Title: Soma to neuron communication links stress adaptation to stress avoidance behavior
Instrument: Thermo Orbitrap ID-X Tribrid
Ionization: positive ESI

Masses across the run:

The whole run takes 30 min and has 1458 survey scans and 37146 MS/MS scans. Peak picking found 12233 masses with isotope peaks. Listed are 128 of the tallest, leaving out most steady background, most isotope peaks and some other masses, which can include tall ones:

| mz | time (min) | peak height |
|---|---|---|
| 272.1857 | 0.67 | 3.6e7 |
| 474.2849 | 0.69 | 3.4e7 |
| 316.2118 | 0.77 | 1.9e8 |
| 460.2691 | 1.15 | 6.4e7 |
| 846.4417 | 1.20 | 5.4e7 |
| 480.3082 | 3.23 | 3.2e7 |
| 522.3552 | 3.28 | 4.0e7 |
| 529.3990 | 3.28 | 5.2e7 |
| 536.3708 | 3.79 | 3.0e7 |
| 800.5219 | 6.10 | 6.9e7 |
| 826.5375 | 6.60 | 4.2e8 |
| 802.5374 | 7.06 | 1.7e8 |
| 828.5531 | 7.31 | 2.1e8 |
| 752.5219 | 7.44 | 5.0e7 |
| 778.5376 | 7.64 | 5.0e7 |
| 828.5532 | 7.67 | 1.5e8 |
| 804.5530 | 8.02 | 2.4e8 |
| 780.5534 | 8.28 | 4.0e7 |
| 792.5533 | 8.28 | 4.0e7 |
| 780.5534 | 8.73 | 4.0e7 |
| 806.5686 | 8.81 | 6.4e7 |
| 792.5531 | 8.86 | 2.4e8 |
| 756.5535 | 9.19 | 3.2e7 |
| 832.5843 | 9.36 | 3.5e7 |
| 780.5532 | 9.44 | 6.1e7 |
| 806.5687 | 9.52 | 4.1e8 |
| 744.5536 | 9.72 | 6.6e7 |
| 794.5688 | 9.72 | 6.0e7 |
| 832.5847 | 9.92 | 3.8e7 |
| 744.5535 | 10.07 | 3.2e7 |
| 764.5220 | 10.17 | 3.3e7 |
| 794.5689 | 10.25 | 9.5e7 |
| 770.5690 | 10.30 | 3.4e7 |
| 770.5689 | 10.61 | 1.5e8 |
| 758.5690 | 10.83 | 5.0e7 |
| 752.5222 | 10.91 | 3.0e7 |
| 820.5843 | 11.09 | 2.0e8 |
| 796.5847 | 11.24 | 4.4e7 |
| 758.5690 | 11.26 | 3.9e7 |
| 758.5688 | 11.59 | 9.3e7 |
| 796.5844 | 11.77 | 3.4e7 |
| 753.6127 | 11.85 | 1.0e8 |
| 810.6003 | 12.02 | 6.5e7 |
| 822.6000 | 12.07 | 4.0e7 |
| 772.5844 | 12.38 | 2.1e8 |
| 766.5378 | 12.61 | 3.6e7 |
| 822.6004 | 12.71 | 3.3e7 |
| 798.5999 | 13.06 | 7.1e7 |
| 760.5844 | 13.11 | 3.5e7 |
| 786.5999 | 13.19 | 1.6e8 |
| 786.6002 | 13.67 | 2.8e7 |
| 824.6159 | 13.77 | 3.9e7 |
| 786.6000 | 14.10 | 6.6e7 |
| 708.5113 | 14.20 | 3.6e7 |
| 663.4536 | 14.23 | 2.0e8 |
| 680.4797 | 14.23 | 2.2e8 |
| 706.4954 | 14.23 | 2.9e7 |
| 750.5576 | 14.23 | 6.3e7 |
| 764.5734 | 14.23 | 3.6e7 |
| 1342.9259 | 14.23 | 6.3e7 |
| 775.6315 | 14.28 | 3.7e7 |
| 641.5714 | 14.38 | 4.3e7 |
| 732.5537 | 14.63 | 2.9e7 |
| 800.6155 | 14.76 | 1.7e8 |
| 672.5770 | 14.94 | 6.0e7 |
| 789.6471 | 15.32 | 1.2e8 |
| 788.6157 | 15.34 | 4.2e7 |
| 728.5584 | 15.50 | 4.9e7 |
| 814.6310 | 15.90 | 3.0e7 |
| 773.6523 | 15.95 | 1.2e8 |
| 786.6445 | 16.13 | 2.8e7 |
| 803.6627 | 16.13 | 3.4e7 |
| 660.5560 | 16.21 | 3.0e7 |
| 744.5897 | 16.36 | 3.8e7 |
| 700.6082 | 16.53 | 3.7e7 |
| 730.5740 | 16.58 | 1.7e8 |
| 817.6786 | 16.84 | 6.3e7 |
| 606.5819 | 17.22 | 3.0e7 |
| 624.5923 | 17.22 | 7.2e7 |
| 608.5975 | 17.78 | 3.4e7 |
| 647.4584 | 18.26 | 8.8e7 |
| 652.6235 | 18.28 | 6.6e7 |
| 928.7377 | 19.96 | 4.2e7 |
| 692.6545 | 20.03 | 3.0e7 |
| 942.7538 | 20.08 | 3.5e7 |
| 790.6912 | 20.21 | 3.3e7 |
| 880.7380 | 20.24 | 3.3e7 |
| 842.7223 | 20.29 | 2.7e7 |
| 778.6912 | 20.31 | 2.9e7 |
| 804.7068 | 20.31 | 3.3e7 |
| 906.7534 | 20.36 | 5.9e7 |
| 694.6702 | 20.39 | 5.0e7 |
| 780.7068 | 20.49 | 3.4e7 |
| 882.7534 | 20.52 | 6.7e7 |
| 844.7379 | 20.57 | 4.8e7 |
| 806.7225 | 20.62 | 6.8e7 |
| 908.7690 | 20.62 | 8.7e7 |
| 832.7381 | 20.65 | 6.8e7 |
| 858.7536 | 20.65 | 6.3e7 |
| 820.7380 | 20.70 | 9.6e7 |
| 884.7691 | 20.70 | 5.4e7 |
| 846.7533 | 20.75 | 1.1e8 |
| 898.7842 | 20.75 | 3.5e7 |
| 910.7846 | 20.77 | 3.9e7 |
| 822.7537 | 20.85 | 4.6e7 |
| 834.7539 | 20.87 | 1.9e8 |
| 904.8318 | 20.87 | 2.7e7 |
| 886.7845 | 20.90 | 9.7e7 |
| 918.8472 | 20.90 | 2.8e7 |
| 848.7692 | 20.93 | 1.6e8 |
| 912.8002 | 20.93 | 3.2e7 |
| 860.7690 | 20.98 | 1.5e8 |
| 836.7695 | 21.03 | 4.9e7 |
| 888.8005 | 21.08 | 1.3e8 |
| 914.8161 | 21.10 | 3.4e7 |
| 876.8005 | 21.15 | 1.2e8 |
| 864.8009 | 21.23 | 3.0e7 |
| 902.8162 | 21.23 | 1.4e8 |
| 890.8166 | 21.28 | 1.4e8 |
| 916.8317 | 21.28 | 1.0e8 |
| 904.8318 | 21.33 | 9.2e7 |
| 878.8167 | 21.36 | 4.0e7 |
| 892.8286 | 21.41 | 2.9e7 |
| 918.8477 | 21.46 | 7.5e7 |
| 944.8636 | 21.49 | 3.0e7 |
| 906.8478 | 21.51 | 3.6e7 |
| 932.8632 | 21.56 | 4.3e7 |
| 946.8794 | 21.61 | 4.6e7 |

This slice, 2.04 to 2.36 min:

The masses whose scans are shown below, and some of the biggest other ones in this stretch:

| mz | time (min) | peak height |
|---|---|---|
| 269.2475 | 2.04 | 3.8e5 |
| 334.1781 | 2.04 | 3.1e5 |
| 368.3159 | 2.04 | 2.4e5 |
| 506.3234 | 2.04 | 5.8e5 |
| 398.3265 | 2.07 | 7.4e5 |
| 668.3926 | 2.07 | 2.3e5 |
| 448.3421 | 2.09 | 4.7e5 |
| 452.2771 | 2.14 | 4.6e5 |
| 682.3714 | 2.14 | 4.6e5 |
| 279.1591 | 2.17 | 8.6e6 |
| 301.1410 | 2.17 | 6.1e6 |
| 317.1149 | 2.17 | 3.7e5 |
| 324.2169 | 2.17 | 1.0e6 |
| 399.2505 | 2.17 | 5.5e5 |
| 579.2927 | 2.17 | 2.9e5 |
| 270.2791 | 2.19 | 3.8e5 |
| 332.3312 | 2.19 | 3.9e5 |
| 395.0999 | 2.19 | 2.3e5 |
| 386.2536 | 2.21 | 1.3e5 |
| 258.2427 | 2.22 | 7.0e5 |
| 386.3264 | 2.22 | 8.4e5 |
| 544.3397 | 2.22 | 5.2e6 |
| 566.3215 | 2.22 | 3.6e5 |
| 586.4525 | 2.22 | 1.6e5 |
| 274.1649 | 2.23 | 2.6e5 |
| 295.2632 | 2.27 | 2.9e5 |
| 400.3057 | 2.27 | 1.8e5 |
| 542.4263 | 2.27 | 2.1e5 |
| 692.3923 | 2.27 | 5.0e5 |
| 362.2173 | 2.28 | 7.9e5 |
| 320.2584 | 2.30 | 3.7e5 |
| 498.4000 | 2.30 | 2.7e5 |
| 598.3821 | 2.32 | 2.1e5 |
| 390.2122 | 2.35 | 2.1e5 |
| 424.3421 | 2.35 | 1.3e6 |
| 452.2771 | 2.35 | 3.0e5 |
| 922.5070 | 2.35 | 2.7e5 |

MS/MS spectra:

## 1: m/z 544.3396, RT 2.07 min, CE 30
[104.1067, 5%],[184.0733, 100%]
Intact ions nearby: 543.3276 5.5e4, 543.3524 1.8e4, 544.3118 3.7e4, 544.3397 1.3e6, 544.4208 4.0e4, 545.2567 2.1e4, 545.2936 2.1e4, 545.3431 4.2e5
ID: [M+H]+ of LPC 20:4, C28H50NO7P (rule-based lipid annotation).
Assigned peaks: m/z 104.1067 C5H14NO+; m/z 184.0733 C5H15NO4P+

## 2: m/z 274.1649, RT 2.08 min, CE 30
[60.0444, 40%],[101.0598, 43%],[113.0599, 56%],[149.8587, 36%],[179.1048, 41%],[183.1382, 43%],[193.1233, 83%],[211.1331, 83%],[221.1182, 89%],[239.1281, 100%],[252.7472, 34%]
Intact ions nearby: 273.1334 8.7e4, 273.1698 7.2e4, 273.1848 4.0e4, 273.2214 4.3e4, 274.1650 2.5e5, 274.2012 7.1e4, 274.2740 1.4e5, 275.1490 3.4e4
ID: The ion is C13H24NO5+.
Assigned peaks: m/z 101.0598 C5H9O2+ loss of C8H15NO3; m/z 113.0599 C6H9O2+ loss of C7H15NO3; m/z 183.1382 C11H19O2+ loss of C2H5NO3; m/z 211.1331 C12H19O3+ loss of CH5NO2; m/z 239.1281 C13H19O4+ loss of H2O + NH3

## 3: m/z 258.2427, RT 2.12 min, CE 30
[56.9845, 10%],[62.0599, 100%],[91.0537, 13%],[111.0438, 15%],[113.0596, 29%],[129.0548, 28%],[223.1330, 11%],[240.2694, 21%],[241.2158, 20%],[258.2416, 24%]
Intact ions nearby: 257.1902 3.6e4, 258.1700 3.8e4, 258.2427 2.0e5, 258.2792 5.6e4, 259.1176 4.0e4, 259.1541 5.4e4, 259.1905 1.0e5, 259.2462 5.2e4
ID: NAE 13:0, C15H31NO2, [M+H]+; N-acylethanolamine by its class-specific fragments.
Assigned peaks: m/z 62.0599 C2H8NO+ loss of C13H24O; m/z 91.0537 C7H7+; m/z 113.0596 C6H9O2+; m/z 241.2158 C15H29O2+ loss of NH3; m/z 258.2416 precursor

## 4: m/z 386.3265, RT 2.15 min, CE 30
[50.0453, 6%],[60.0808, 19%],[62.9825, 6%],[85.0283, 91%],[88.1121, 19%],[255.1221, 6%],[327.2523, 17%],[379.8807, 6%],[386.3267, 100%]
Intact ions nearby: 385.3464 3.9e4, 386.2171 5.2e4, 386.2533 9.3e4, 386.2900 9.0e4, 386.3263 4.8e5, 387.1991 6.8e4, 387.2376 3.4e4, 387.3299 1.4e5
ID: acylcarnitine; CAR 15:0; C22H43NO4; [M+H]+.
Assigned peaks: m/z 60.0808 C3H10N+; m/z 85.0283 C4H5O2+; m/z 88.1121 C5H14N+; m/z 327.2523 C19H35O4+ loss of C3H9N; m/z 386.3267 precursor

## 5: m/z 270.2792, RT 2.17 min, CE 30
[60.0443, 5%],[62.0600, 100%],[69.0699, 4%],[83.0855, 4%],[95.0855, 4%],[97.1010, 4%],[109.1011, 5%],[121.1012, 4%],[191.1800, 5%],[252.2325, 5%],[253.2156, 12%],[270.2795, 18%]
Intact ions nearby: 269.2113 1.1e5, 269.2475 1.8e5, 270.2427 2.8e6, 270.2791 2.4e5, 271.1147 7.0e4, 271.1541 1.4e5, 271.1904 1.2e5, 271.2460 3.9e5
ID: The ion is C17H36NO+.
Structure candidates for C17H35NO [M+H]+, most likely first: 2-(pentadec-1-enylamino)ethanol, CCCCCCCCCCCCCC=CNCCO 0.18; not listed 0.82
Assigned peaks: m/z 60.0443 C2H6NO+; m/z 62.0600 C2H8NO+; m/z 109.1011 C8H13+; m/z 121.1012 C9H13+; m/z 270.2795 precursor

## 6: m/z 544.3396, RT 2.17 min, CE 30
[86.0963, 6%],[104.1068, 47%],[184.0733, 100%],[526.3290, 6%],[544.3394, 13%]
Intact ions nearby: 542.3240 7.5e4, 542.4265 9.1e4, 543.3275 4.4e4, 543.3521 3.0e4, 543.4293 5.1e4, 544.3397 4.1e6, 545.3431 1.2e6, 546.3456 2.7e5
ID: lysophosphatidylcholine; LPC 20:4; C28H50NO7P; [M+H]+.
Assigned peaks: m/z 86.0963 C5H12N+; m/z 104.1068 C5H14NO+; m/z 184.0733 C5H15NO4P+; m/z 526.3290 C28H49NO6P+ loss of H2O; m/z 544.3394 precursor

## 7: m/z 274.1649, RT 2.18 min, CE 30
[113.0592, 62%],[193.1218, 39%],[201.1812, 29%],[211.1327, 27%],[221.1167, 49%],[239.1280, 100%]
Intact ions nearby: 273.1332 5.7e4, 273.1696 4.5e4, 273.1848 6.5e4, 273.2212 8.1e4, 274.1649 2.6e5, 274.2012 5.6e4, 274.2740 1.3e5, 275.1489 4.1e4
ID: Ion C13H24NO5+, likely [M+NH4]+ of C13H20O5; structure open.
Assigned peaks: m/z 113.0592 C6H9O2+ loss of C7H15NO3; m/z 193.1218 C12H17O2+; m/z 211.1327 C12H19O3+ loss of CH5NO2; m/z 221.1167 C13H17O3+ loss of 2 H2O + NH3; m/z 239.1280 C13H19O4+ loss of H2O + NH3

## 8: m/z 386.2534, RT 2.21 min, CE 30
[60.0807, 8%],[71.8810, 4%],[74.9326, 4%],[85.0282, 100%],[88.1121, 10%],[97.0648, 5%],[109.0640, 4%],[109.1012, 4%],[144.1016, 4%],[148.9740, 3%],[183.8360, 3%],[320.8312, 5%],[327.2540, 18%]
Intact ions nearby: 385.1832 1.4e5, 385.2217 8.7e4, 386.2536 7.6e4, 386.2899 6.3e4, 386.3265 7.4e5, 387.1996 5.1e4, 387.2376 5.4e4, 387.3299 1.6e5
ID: The ion is C20H36NO6+.
Assigned peaks: m/z 60.0807 C3H10N+; m/z 85.0282 C4H5O2+; m/z 88.1121 C5H14N+; m/z 97.0648 C6H9O+; m/z 109.1012 C8H13+; m/z 144.1016 C7H14NO2+

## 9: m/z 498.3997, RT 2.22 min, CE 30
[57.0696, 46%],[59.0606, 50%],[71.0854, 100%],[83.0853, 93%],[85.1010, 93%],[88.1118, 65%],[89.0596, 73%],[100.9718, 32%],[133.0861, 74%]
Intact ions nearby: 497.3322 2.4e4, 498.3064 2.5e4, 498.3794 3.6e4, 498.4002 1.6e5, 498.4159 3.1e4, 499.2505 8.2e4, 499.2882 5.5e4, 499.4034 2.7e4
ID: Ion formula probably C25H56NO8+.
Assigned peaks: m/z 57.0696 C4H9+; m/z 71.0854 C5H11+; m/z 83.0853 C6H11+; m/z 85.1010 C6H13+; m/z 89.0596 C4H9O2+; m/z 133.0861 C6H13O3+

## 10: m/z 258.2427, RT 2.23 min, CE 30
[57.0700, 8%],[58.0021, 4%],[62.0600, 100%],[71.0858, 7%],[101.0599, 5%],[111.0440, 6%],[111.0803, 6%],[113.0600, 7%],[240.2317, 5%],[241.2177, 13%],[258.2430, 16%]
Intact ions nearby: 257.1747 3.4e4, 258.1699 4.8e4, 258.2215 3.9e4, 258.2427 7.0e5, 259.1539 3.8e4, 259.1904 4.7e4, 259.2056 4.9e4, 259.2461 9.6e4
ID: Fragments are those of a N-acylethanolamine. Mass fits NAE 13:0, C15H31NO2, as [M+H]+. The spectrum gives chain length, not branching or attachment site.
Assigned peaks: m/z 57.0700 C4H9+; m/z 62.0600 C2H8NO+ loss of C13H24O; m/z 71.0858 C5H11+ loss of C10H21NO2; m/z 101.0599 C5H9O2+ loss of C10H23N; m/z 111.0803 C7H11O+; m/z 113.0600 C6H9O2+; m/z 240.2317 C15H30NO+ loss of H2O; m/z 258.2430 precursor

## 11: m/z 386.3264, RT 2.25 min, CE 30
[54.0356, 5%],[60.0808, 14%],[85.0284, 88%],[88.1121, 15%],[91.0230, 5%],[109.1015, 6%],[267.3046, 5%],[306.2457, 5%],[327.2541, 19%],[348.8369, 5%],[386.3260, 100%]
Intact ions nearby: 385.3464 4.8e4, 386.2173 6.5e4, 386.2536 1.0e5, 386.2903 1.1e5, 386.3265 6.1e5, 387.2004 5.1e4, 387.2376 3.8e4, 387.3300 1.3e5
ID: [M+H]+ of CAR 15:0, C22H43NO4 (rule-based lipid annotation).
Assigned peaks: m/z 60.0808 C3H10N+; m/z 85.0284 C4H5O2+; m/z 88.1121 C5H14N+; m/z 109.1015 C8H13+; m/z 267.3046 C19H39+ loss of C3H5NO4; m/z 386.3260 precursor

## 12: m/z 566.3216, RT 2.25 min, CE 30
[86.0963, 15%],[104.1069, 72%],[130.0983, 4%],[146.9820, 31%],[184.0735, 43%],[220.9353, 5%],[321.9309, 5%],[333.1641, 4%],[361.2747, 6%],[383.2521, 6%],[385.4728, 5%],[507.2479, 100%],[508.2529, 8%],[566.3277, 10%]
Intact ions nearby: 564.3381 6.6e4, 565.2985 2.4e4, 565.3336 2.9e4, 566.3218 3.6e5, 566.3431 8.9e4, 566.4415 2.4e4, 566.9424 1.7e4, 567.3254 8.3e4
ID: Elutes with scan 1, and the two masses fit one molecule, C28H50NO7P, as [M+H]+ there and [M+Na]+ here. Probably LPC 20:4, C28H50NO7P, as [M+Na]+.
Assigned peaks: m/z 86.0963 C5H12N+; m/z 104.1069 C5H14NO+; m/z 146.9820 C2H5NaO4P+; m/z 507.2479 C25H41NaO7P+ loss of C3H9N

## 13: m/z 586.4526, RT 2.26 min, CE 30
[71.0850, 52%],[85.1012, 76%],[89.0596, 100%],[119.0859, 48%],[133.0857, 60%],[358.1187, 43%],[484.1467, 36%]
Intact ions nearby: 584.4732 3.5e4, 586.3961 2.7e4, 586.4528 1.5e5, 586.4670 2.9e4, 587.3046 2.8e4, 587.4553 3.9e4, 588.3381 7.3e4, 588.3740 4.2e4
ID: Ion C29H64NO10+, likely [M+NH4]+ of C29H60O10; structure open.
Structure candidates for C29H60O10 [M+NH4]+, most likely first: CCCCCCCCCCCOCCOCCOCCOCCOCCOCCOCCOCCOCCO 0.50; not listed 0.50
Assigned peaks: m/z 71.0850 C5H11+; m/z 85.1012 C6H13+; m/z 89.0596 C4H9O2+; m/z 119.0859 C9H11+; m/z 133.0857 C6H13O3+

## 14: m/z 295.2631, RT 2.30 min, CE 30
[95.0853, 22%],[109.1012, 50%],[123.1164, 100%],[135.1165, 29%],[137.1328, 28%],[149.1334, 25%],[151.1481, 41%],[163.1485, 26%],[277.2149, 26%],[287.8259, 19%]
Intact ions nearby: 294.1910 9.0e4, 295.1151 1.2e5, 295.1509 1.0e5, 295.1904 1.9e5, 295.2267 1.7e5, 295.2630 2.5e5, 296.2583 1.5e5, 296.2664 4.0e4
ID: The ion is C19H35O2+.
Assigned peaks: m/z 95.0853 C7H11+; m/z 109.1012 C8H13+ loss of C11H22O2; m/z 123.1164 C9H15+ loss of C10H20O2; m/z 135.1165 C10H15+ loss of C9H20O2; m/z 137.1328 C10H17+ loss of C9H18O2; m/z 151.1481 C11H19+ loss of C8H16O2; m/z 163.1485 C12H19+ loss of C7H16O2

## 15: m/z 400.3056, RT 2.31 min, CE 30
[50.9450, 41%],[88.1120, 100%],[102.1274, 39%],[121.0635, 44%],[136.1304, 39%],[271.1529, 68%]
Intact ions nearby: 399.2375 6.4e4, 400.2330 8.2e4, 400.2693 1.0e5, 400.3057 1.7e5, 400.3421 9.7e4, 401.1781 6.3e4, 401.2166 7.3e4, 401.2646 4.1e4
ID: Ion formula probably C22H42NO5+. This scan alone may not settle the call. The spectrum may be mixed.
Assigned peaks: m/z 88.1120 C5H14N+; m/z 102.1274 C6H16N+; m/z 271.1529 C14H23O5+ loss of C8H19N

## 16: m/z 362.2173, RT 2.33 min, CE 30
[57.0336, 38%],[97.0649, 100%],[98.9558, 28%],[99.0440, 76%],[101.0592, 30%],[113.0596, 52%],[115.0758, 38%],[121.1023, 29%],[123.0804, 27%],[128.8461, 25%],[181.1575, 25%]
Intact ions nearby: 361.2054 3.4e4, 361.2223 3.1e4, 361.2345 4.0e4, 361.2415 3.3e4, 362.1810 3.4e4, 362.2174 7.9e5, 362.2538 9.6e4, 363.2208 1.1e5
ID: The ion is C17H32NO7+.
Structure candidates for C17H28O7 [M+NH4]+, most likely first: [6-oxo-6-(2-prop-2-enoyloxyethoxy)hexyl] 6-hydroxyhexanoate, C=CC(=O)OCCOC(=O)CCCCCOC(=O)CCCCCO 0.11; C=CC(=O)OCCCOC(C1COC(C)(C)O1)C1COC(C)(C)O1 0.04; not listed 0.85
Assigned peaks: m/z 57.0336 C3H5O+; m/z 97.0649 C6H9O+; m/z 99.0440 C5H7O2+; m/z 101.0592 C5H9O2+; m/z 113.0596 C6H9O2+; m/z 115.0758 C6H11O2+; m/z 123.0804 C8H11O+; m/z 181.1575 C12H21O+ loss of C5H11NO6

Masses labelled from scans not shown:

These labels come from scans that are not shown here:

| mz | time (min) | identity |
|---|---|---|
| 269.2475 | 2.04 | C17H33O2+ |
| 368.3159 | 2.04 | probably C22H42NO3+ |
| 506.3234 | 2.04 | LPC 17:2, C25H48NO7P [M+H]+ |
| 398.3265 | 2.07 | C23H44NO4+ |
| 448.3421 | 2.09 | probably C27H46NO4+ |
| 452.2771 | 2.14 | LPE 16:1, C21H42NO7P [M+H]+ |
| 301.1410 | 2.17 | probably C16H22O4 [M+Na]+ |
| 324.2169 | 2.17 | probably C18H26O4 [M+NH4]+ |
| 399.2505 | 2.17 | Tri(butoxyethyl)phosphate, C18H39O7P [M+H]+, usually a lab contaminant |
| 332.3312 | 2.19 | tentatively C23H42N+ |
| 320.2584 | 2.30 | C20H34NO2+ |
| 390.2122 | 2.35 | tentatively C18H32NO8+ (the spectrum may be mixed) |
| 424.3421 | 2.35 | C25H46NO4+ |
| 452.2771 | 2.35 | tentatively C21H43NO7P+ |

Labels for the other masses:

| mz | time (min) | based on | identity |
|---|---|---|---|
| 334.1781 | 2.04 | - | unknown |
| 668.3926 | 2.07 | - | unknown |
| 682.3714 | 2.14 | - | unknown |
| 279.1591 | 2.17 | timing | probably [M+H]+ of the molecule that gives 301.1410 (C16H22O4) |
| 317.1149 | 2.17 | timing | probably [M+K]+ of the molecule that gives 301.1410 (C16H22O4) |
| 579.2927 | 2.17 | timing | probably [2M+Na]+ of the molecule that gives 301.1410 (C16H22O4) |
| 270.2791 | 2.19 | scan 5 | C17H36NO+ |
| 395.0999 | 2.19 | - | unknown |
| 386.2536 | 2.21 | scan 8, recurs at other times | C20H36NO6+ (perhaps background, or a peak's tail) |
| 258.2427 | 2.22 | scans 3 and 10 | NAE 13:0, C15H31NO2 [M+H]+ |
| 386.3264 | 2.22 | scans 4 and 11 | CAR 15:0, C22H43NO4 [M+H]+ |
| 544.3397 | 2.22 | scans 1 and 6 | LPC 20:4, C28H50NO7P [M+H]+ |
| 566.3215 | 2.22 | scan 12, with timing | probably [M+Na]+ of the molecule that gives 544.3397 (LPC 20:4) |
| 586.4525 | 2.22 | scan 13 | probably C29H60O10 [M+NH4]+ |
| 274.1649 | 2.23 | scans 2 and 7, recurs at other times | probably C13H20O5 [M+NH4]+ (perhaps background, or a peak's tail) |
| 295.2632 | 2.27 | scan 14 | C19H35O2+ |
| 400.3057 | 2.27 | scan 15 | tentatively C22H42NO5+ (the spectrum may be mixed) |
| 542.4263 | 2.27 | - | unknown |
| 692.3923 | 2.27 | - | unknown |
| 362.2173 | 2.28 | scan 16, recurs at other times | C17H32NO7+ (perhaps background, or a peak's tail) |
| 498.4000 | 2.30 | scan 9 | tentatively C25H56NO8+ |
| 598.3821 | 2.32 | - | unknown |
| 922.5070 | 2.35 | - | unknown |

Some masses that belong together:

- At 2.17 min, 4 masses probably come from one molecule, C16H22O4: 301.1410 [M+Na]+, 279.1591 [M+H]+, 317.1149 [M+K]+ and 579.2927 [2M+Na]+.
- At 2.22 min, 2 masses probably come from one molecule, LPC 20:4 (C28H50NO7P): 544.3397 [M+H]+ and 566.3215 [M+Na]+.